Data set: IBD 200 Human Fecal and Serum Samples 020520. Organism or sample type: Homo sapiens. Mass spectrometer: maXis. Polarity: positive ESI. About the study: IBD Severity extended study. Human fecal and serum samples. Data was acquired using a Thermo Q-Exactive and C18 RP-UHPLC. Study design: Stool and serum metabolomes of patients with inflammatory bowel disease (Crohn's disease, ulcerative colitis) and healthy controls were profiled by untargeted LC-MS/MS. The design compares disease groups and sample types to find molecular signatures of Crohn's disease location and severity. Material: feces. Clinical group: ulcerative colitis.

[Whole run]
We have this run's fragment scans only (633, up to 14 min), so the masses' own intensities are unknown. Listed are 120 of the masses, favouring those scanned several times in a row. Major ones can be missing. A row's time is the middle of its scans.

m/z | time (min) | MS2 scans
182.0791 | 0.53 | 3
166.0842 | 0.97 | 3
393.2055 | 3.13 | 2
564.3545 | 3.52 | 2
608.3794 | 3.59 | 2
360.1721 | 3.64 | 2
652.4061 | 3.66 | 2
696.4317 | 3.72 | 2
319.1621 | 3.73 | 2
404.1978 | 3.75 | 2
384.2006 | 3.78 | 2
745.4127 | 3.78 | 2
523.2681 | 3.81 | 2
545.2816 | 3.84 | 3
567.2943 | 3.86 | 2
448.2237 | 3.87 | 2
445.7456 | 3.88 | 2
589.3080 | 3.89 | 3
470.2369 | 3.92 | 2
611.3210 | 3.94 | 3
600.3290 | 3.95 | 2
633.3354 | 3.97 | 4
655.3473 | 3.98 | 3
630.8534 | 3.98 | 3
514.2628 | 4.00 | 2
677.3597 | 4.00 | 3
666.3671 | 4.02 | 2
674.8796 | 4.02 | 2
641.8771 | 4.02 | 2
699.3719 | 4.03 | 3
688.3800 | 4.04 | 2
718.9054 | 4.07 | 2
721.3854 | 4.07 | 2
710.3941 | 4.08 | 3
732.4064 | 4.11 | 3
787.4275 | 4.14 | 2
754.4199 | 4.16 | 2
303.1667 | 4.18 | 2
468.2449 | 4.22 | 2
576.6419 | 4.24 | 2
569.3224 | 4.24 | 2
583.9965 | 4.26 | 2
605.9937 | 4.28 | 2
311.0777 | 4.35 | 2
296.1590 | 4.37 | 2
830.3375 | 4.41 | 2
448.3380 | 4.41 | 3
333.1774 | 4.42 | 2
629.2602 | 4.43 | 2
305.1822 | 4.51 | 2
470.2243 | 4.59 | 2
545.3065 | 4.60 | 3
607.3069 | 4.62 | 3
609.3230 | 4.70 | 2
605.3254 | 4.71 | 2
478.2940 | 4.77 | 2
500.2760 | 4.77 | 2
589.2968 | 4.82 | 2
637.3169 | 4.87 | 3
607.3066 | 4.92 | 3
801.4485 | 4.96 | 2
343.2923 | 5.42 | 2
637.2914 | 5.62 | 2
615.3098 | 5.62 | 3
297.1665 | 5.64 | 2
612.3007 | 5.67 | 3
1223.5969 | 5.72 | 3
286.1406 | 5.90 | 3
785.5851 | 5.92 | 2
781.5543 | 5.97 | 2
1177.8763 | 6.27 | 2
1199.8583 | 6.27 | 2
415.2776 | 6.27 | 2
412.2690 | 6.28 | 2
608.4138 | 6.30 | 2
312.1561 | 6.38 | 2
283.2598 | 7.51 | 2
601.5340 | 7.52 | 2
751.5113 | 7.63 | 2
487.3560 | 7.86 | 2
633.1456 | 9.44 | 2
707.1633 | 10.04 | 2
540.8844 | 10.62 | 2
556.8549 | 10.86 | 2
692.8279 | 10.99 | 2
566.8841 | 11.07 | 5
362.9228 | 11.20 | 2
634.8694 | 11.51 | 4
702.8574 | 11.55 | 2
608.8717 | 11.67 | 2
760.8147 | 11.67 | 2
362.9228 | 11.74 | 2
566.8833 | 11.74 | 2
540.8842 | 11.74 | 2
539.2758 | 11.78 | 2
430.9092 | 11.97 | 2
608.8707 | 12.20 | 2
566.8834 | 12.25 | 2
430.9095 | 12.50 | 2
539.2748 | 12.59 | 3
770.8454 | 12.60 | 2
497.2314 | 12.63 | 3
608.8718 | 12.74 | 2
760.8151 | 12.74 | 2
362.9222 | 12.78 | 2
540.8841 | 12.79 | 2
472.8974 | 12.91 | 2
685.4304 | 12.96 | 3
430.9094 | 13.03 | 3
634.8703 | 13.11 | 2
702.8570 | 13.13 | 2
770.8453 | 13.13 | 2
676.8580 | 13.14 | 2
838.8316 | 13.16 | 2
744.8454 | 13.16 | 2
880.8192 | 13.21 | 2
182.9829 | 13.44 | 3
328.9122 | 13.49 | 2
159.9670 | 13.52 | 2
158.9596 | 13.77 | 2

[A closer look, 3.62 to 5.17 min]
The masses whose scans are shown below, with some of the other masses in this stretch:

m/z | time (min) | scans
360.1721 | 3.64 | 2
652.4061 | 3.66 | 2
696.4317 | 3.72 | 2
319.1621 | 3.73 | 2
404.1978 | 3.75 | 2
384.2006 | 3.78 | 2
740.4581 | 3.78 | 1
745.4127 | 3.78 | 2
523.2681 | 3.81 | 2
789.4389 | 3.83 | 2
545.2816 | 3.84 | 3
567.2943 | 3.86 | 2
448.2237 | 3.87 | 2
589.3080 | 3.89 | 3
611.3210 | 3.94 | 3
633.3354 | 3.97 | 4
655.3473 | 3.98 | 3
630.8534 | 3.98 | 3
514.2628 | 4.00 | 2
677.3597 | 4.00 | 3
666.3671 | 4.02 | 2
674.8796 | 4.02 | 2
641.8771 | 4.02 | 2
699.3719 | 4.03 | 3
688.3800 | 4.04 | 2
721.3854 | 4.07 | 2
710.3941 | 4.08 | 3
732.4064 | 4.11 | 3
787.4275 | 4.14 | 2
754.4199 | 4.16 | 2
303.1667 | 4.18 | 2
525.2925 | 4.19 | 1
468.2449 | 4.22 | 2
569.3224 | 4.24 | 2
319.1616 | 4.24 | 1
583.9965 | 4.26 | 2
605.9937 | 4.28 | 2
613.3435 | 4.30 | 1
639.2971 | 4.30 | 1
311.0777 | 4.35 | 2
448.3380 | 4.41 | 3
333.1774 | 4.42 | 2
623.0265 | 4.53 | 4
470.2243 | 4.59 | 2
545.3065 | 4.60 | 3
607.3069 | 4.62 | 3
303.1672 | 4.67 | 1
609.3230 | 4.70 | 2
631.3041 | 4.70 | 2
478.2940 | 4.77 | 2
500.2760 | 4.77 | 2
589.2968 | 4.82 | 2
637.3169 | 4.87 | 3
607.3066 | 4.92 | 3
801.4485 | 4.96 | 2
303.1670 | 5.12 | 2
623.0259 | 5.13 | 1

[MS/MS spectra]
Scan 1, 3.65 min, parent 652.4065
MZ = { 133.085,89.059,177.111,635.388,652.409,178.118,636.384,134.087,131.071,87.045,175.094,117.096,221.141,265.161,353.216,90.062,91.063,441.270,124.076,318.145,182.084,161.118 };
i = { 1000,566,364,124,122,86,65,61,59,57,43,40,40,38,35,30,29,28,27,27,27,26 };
Likely HO-PEG14-OH, OCCOCCOCCOCCOCCOCCOCCOCCOCCOCCOCCOCCOCCOCCO (C28H58O15, [M+NH4]+). Likely class: Organooxygen compounds.
Chance of each structure for C28H58O15 [M+NH4]+: 0.86 HO-PEG14-OH, OCCOCCOCCOCCOCCOCCOCCOCCOCCOCCOCCOCCOCCOCCO | 0.14 something else
Peak formulas, by exact mass: 87.045: C4H7O2+ | 89.059: C4H9O2+ | 131.071: C6H11O3+ | 133.085: C6H13O3+ | 175.094: C8H15O4+ | 177.111: C8H17O4+ | 635.388: C28H59O15+ | 636.384: C27H58NO15+ | 652.409: C28H62NO15+ precursor

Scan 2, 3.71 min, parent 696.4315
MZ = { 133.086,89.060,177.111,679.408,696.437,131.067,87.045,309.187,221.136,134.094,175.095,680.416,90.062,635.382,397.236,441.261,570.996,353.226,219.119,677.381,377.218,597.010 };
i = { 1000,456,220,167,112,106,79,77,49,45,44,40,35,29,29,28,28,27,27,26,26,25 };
Likely HO-PEG15-OH, OCCOCCOCCOCCOCCOCCOCCOCCOCCOCCOCCOCCOCCOCCOCCO (C30H62O16, [M+NH4]+). Likely class: Organooxygen compounds. A better scan would help confirm this.
Chance of each structure for C30H62O16 [M+NH4]+: 0.74 HO-PEG15-OH, OCCOCCOCCOCCOCCOCCOCCOCCOCCOCCOCCOCCOCCOCCOCCO | 0.26 something else
Peak formulas, by exact mass: 87.045: C4H7O2+ | 89.060: C4H9O2+ | 133.086: C6H13O3+ | 175.095: C8H15O4+ | 177.111: C8H17O4+ | 221.136: C10H21O5+ | 679.408: C30H63O16+ | 696.437: C30H66NO16+ precursor

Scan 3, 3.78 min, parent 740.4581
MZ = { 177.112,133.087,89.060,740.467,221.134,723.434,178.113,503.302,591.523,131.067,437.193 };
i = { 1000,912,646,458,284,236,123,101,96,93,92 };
Tentatively HO-PEG16-OH, OCCOCCOCCOCCOCCOCCOCCOCCOCCOCCOCCOCCOCCOCCOCCOCCO (C32H66O17, [M+NH4]+). Likely class: Organooxygen compounds.
Chance of each structure for C32H66O17 [M+NH4]+: 0.59 HO-PEG16-OH, OCCOCCOCCOCCOCCOCCOCCOCCOCCOCCOCCOCCOCCOCCOCCOCCO | 0.41 something else
Peak formulas, by exact mass: 89.060: C4H9O2+ | 133.087: C6H13O3+ | 177.112: C8H17O4+ | 221.134: C17H17+ | 503.302: C22H47O12+ | 723.434: C32H67O17+ | 740.467: C32H70NO17+ precursor

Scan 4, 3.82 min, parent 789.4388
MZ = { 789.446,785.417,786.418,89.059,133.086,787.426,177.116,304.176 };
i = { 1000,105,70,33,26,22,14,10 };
Tentative composition C41H66NaO13+.

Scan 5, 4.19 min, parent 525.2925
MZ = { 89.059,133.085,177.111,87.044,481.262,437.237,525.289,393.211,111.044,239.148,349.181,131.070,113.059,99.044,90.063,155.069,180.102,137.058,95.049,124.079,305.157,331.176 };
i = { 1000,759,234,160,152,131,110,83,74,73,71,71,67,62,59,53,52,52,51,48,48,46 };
Likely undecaethylene glycol, OCCOCCOCCOCCOCCOCCOCCOCCOCCOCCOCCO (C22H46O12, [M+Na]+). Likely class: Organooxygen compounds.
Chance of each structure for C22H46O12 [M+Na]+: 0.85 undecaethylene glycol, OCCOCCOCCOCCOCCOCCOCCOCCOCCOCCOCCO | 0.15 something else
Peak formulas, by exact mass: 87.044: C4H7O2+ | 89.059: C4H9O2+ | 95.049: C6H7O+ | 99.044: C5H7O2+ | 111.044: C6H7O2+ | 131.070: C6H11O3+ | 133.085: C6H13O3+ | 177.111: C8H17O4+ | 239.148: C10H23O6+ | 305.157: C12H26NaO7+ | 331.176: C14H28NaO7+ | 349.181: C14H30NaO8+ | 393.211: C16H34NaO9+ | 525.289: C22H46NaO12+ precursor

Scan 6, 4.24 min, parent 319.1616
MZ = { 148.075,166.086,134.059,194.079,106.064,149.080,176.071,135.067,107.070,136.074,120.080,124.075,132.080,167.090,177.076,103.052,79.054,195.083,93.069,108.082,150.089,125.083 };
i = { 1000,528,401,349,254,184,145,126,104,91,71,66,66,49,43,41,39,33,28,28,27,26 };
Likely formula C17H22N2O4 ([M+H]+, ion C17H23N2O4+).
Peak formulas, by exact mass: 103.052: C8H7+ | 106.064: C7H8N+ | 120.080: C8H10N+ | 124.075: C7H10NO+ | 132.080: C9H10N+ | 134.059: C8H8NO+ | 136.074: C8H10NO+ | 148.075: C9H10NO+ | 166.086: C9H12NO2+ | 176.071: C10H10NO2+ | 194.079: C10H12NO3+

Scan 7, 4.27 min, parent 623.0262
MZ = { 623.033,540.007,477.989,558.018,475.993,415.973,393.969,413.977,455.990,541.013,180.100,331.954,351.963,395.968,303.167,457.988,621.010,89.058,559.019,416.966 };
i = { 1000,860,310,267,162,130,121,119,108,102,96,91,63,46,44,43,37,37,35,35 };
Reads as inorganic or metal-containing ion.

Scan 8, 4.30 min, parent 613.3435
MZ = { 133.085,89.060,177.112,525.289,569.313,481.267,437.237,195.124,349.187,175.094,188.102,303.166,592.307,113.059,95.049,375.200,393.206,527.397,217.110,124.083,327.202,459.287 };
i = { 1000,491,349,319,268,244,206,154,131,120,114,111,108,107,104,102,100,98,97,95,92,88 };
Likely HO-PEG13-OH, OCCOCCOCCOCCOCCOCCOCCOCCOCCOCCOCCOCCOCCO (C26H54O14, [M+Na]+).
Chance of each structure for C26H54O14 [M+Na]+: 0.81 HO-PEG13-OH, OCCOCCOCCOCCOCCOCCOCCOCCOCCOCCOCCOCCOCCO | 0.19 something else
Peak formulas, by exact mass: 89.060: C4H9O2+ | 95.049: C6H7O+ | 133.085: C6H13O3+ | 175.094: C8H15O4+ | 177.112: C8H17O4+ | 195.124: C8H19O5+ | 327.202: C14H31O8+ | 349.187: C14H30NaO8+ | 375.200: C16H32NaO8+ | 393.206: C16H34NaO9+ | 437.237: C18H38NaO10+ | 481.267: C20H42NaO11+

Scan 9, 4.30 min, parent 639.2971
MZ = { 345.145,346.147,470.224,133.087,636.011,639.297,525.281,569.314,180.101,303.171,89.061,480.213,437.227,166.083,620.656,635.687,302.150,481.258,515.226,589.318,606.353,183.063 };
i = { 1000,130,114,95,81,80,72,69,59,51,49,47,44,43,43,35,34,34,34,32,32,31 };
Likely formula C33H42N4O9 ([M+H]+, ion C33H43N4O9+). Likely class: Tetrapyrroles and derivatives.
Peak formulas, by exact mass: 166.083: C4H12N3O4+ | 180.101: C10H14NO2+ | 470.224: C25H32N3O6+ | 639.297: C33H43N4O9+ precursor

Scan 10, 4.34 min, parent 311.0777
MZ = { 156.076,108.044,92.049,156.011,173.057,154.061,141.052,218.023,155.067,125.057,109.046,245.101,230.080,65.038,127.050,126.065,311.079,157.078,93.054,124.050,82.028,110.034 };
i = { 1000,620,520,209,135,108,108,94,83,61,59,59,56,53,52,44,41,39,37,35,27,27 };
Likely Sulfadimethoxine, COc1cc(NS(=O)(=O)c2ccc(N)cc2)nc(OC)n1 (C12H14N4O4S, [M+H]+). Likely class: Benzene and substituted derivatives.
Chance of each structure for C12H14N4O4S [M+H]+: 0.77 Sulfadimethoxine, COc1cc(NS(=O)(=O)c2ccc(N)cc2)nc(OC)n1 | 0.09 sulphamoprine, COc1cc(OC)nc(NS(=O)(=O)c2ccc(N)cc2)n1 | 0.05 Sulfadoxine, COc1ncnc(NS(=O)(=O)c2ccc(N)cc2)c1OC | 0.09 something else
Peak formulas, by exact mass: 65.038: C5H5+ | 92.049: C6H6N+ | 108.044: C6H6NO+ | 125.057: C2H9N2O4+ | 126.065: C5H8N3O+ | 127.050: C5H7N2O2+ | 154.061: C6H8N3O2+ | 156.011: C6H6NO2S+ | 156.076: C6H10N3O2+ | 173.057: C6H9N2O4+ | 218.023: C6H8N3O4S+ | 245.101: C12H13N4O2+ | 311.079: C12H15N4O4S+ precursor

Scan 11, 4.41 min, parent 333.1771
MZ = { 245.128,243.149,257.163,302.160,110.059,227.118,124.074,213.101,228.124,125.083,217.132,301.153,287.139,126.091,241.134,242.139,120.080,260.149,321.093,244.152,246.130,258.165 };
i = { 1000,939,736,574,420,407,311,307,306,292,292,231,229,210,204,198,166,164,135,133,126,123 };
Likely formula C18H24N2O4 ([M+H]+, ion C18H25N2O4+).
Peak formulas, by exact mass: 110.059: C6H8NO+ | 120.080: C8H10N+ | 124.074: C7H10NO+ | 126.091: C7H12NO+ | 213.101: C13H13N2O+ | 217.132: C13H17N2O+ | 227.118: C14H15N2O+ | 228.124: C11H18NO4+ | 241.134: C15H17N2O+ | 242.139: C12H20NO4+ | 243.149: C15H19N2O+ | 245.128: C14H17N2O2+ | 257.163: C16H21N2O+ | 287.139: C16H19N2O3+ | 301.153: C17H21N2O3+

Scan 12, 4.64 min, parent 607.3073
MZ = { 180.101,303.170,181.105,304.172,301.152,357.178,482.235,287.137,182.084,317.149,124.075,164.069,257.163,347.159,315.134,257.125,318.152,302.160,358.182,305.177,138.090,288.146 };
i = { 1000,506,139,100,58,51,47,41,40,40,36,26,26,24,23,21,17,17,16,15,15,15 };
Likely formula C33H42N4O7 ([M+H]+, ion C33H43N4O7+). Likely class: Tetrapyrroles and derivatives.
Peak formulas, by exact mass: 180.101: C10H14NO2+ | 303.170: C17H23N2O3+ | 482.235: C31H32NO4+

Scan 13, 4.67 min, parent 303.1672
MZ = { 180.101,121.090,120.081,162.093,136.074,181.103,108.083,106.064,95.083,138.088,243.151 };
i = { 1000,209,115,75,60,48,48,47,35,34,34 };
Tentative composition C12H23N4O5+. May be an in-source fragment.
Peak formulas, by exact mass: 106.064: C7H8N+ | 120.081: C8H10N+ | 162.093: C10H12NO+ | 180.101: C10H14NO2+

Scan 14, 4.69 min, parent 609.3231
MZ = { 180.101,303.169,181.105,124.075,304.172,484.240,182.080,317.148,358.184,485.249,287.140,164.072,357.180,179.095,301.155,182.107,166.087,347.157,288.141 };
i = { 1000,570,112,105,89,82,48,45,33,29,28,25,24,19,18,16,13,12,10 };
Likely formula C33H44N4O7 ([M+H]+, ion C33H45N4O7+). Likely class: Tetrapyrroles and derivatives.
Peak formulas, by exact mass: 124.075: C7H10NO+ | 180.101: C10H14NO2+ | 484.240: C26H34N3O6+

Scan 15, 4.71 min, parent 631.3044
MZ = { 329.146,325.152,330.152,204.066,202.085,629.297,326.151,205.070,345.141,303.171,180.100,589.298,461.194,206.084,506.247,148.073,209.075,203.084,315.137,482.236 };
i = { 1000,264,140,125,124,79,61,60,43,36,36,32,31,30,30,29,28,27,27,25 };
Appears at about the same time as scan 14, and together they fit one molecule, C33H44N4O7, as [M+H]+ there and [M+Na]+ here. The ion is then C33H44N4NaO7+.
Chance of each structure for C33H44N4O7 [M+Na]+: 0.25 CCC1=C(C)C(Cc2[nH]c(Cc3[nH]c(CC4NC(=O)C(C)=C4CCO)c(C)c3CCC(=O)O)c(CCC(=O)O)c2C)NC1=O | 0.75 something else
Peak formulas, by exact mass: 204.066: C11H10NO3+

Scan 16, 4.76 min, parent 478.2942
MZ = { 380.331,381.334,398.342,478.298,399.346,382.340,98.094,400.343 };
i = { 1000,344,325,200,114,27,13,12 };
Tentative composition C27H44NO4S+. Likely class: Steroids and steroid derivatives.
Peak formulas, by exact mass: 380.331: C27H42N+ | 398.342: C27H44NO+ | 478.298: C27H44NO4S+ precursor

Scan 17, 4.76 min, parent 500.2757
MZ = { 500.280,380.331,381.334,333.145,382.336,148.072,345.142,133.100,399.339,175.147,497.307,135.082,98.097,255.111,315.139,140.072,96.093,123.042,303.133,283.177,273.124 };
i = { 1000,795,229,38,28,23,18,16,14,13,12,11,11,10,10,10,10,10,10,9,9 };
Tentative composition C27H43NNaO4S+.
Chance of each structure for C27H43NO4S [M+Na]+: 0.12 CC1CCC2C(C)C3C(CC4C5CC=C6CC(OS(=O)(=O)O)CCC6(C)C5CCC43C)N2C1 (in silico) | 0.88 something else
Peak formulas, by exact mass: 380.331: C25H43NNa+ | 500.280: C27H43NNaO4S+ precursor

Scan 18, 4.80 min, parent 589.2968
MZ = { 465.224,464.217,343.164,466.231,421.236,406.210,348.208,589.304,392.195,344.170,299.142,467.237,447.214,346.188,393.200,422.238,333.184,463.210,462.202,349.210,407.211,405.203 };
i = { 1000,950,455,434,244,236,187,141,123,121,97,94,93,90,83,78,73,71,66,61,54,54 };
Likely formula C33H40N4O6 ([M+H]+, ion C33H41N4O6+). Likely class: Tetrapyrroles and derivatives.
Chance of each structure for C33H40N4O6 [M+H]+: 0.13 CC=C1C(=CC2=NC(=Cc3[nH]c(CC4NC(=O)C(CC)=C4C)c(C)c3CCC(=O)O)C(CCC(=O)O)=C2C)NC(=O)C1C (in silico) | 0.87 something else
Peak formulas, by exact mass: 299.142: C22H19O+ | 348.208: C22H26N3O+ | 392.195: C23H26N3O3+ | 406.210: C24H28N3O3+ | 447.214: C28H31O5+ | 463.210: C28H31O6+ | 465.224: C28H33O6+ | 466.231: C26H32N3O5+ | 589.304: C33H41N4O6+ precursor

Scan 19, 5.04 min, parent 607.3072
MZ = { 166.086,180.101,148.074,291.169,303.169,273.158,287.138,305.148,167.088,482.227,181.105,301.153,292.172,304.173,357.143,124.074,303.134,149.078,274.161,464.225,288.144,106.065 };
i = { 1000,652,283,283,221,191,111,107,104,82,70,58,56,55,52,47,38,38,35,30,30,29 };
Likely formula C33H42N4O7 ([M+H]+, ion C33H43N4O7+). Likely class: Tetrapyrroles and derivatives.
Peak formulas, by exact mass: 148.074: C9H10NO+ | 166.086: C9H12NO2+ | 180.101: C10H14NO2+ | 287.138: C16H19N2O3+

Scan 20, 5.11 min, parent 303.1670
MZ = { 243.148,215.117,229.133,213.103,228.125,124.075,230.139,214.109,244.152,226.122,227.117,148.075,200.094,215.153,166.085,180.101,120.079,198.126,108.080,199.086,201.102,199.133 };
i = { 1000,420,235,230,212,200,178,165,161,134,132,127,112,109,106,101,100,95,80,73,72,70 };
[M+H]+ of C17H22N2O3; a weak lead is CCC1=C(C)C(=O)NC1=Cc1[nH]c(C)c(CCC(=O)O)c1C or something close to it. Likely class: Tetrapyrroles and derivatives.
Chance of each structure for C17H22N2O3 [M+H]+: 0.20 CCC1=C(C)C(=O)NC1=Cc1[nH]c(C)c(CCC(=O)O)c1C | 0.04 CCC1=C(CC)C(=Cc2[nH]cc(CCC(=O)O)c2C)NC1=O | 0.03 CCC1=C(C)C(=O)NC1=Cc1cc(C)c(CCCC(=O)O)[nH]1 | 0.73 something else
Peak formulas, by exact mass: 108.080: C7H10N+ | 120.079: C8H10N+ | 124.075: C7H10NO+ | 148.075: C9H10NO+ | 166.085: C9H12NO2+ | 180.101: C10H14NO2+ | 198.126: C14H16N+ | 199.086: C12H11N2O+ | 199.133: C11H19O3+ | 201.102: C12H13N2O+ | 213.103: C13H13N2O+ | 215.117: C13H15N2O+ | 215.153: C14H19N2+ | 226.122: C15H16NO+ | 227.117: C14H15N2O+ | 229.133: C14H17N2O+ | 243.148: C15H19N2O+

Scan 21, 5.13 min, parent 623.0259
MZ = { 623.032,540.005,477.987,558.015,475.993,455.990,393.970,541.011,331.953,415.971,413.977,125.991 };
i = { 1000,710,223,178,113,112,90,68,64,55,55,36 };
Reads as inorganic or metal-containing ion.

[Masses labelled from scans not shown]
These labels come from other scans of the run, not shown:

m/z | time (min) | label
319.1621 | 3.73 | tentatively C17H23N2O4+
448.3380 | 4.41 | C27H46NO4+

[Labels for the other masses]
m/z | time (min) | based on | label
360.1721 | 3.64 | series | probably a PEG-type polymer or detergent, in a series 44.026 Da apart in neutral mass
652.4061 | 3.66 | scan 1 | likely HO-PEG14-OH, C28H58O15 [M+NH4]+, usually a lab contaminant
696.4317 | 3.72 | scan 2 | likely HO-PEG15-OH, C30H62O16 [M+NH4]+, usually a lab contaminant
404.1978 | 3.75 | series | probably a PEG-type polymer or detergent, in a series 44.026 Da apart in neutral mass
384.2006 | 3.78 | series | probably a PEG-type polymer or detergent, in a series 44.026 Da apart in neutral mass
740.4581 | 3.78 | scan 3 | tentatively HO-PEG16-OH, C32H66O17 [M+NH4]+, usually a lab contaminant
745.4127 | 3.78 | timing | probably [M+Na]+ of the molecule that gives 740.4581 (tentatively HO-PEG16-OH), usually a lab contaminant
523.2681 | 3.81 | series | probably a PEG-type polymer or detergent, in a series 44.026 Da apart in neutral mass
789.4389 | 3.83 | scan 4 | tentatively C41H66NaO13+
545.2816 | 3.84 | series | probably a PEG-type polymer or detergent, in a series 44.026 Da apart in neutral mass
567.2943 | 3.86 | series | probably a PEG-type polymer or detergent, in a series 44.026 Da apart in neutral mass
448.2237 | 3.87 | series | probably a PEG-type polymer or detergent, in a series 44.026 Da apart in neutral mass
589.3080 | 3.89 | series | probably a PEG-type polymer or detergent, in a series 44.026 Da apart in neutral mass
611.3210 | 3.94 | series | probably a PEG-type polymer or detergent, in a series 44.026 Da apart in neutral mass
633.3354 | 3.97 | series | probably a PEG-type polymer or detergent, in a series 44.026 Da apart in neutral mass
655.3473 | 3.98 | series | probably a PEG-type polymer or detergent, in a series 44.026 Da apart in neutral mass
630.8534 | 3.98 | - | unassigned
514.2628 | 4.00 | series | probably a PEG-type polymer or detergent, in a series 44.026 Da apart in neutral mass
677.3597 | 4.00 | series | probably a PEG-type polymer or detergent, in a series 44.026 Da apart in neutral mass
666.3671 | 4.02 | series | probably a PEG-type polymer or detergent, in a series 44.026 Da apart in neutral mass
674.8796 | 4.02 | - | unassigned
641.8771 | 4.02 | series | probably a PEG-type polymer or detergent, in a series 44.026 Da apart in neutral mass
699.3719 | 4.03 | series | probably a PEG-type polymer or detergent, in a series 44.026 Da apart in neutral mass
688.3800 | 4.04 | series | probably a PEG-type polymer or detergent, in a series 44.026 Da apart in neutral mass
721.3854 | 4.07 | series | probably a PEG-type polymer or detergent, in a series 44.026 Da apart in neutral mass
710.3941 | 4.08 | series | probably a PEG-type polymer or detergent, in a series 44.026 Da apart in neutral mass
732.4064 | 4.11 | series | probably a PEG-type polymer or detergent, in a series 44.026 Da apart in neutral mass
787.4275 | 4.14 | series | probably a PEG-type polymer or detergent, in a series 44.026 Da apart in neutral mass
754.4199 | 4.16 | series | probably a PEG-type polymer or detergent, in a series 44.026 Da apart in neutral mass
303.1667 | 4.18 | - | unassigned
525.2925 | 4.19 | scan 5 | likely undecaethylene glycol, C22H46O12 [M+Na]+, usually a lab contaminant
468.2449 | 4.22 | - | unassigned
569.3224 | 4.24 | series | probably a PEG-type polymer or detergent, in a series 44.026 Da apart in neutral mass
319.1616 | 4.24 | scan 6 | probably C17H22N2O4 [M+H]+
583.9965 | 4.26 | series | probably a PEG-type polymer or detergent, in a series 44.026 Da apart in neutral mass
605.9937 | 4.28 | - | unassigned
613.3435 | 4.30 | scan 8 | likely HO-PEG13-OH, C26H54O14 [M+Na]+, usually a lab contaminant
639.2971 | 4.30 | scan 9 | probably C33H42N4O9 [M+H]+
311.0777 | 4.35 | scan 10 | likely Sulfadimethoxine, C12H14N4O4S [M+H]+, often an added standard
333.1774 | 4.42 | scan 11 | probably C18H24N2O4 [M+H]+
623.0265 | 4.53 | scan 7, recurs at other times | probably an inorganic or metal-containing ion (perhaps background, or a peak's tail)
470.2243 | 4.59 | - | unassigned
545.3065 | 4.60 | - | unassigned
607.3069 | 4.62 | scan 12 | probably C33H42N4O7 [M+H]+
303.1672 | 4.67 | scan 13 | tentatively C12H23N4O5+
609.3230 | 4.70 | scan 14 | probably C33H44N4O7 [M+H]+
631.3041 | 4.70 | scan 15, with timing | probably [M+Na]+ of the molecule that gives 609.3230 (C33H44N4O7)
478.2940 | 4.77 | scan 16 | tentatively C27H44NO4S+
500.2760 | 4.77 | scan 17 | tentatively C27H43NNaO4S+
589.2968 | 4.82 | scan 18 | probably C33H40N4O6 [M+H]+
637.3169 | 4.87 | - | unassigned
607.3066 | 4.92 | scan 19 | probably C33H42N4O7 [M+H]+
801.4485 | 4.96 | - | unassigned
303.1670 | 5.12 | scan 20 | tentatively CCC1=C(C)C(=O)NC1=Cc1[nH]c(C)c(CCC(=O)O)c1C or an isomer, C17H22N2O3 [M+H]+
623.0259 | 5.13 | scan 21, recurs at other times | probably an inorganic or metal-containing ion (perhaps background, or a peak's tail)

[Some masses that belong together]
- At 3.78 min, 2 masses probably come from one molecule, tentatively HO-PEG16-OH (C32H66O17), usually a lab contaminant: 740.4581 [M+NH4]+ and 745.4127 [M+Na]+.
- At 4.70 min, 2 masses probably come from one molecule, C33H44N4O7: 609.3230 [M+H]+ and 631.3041 [M+Na]+.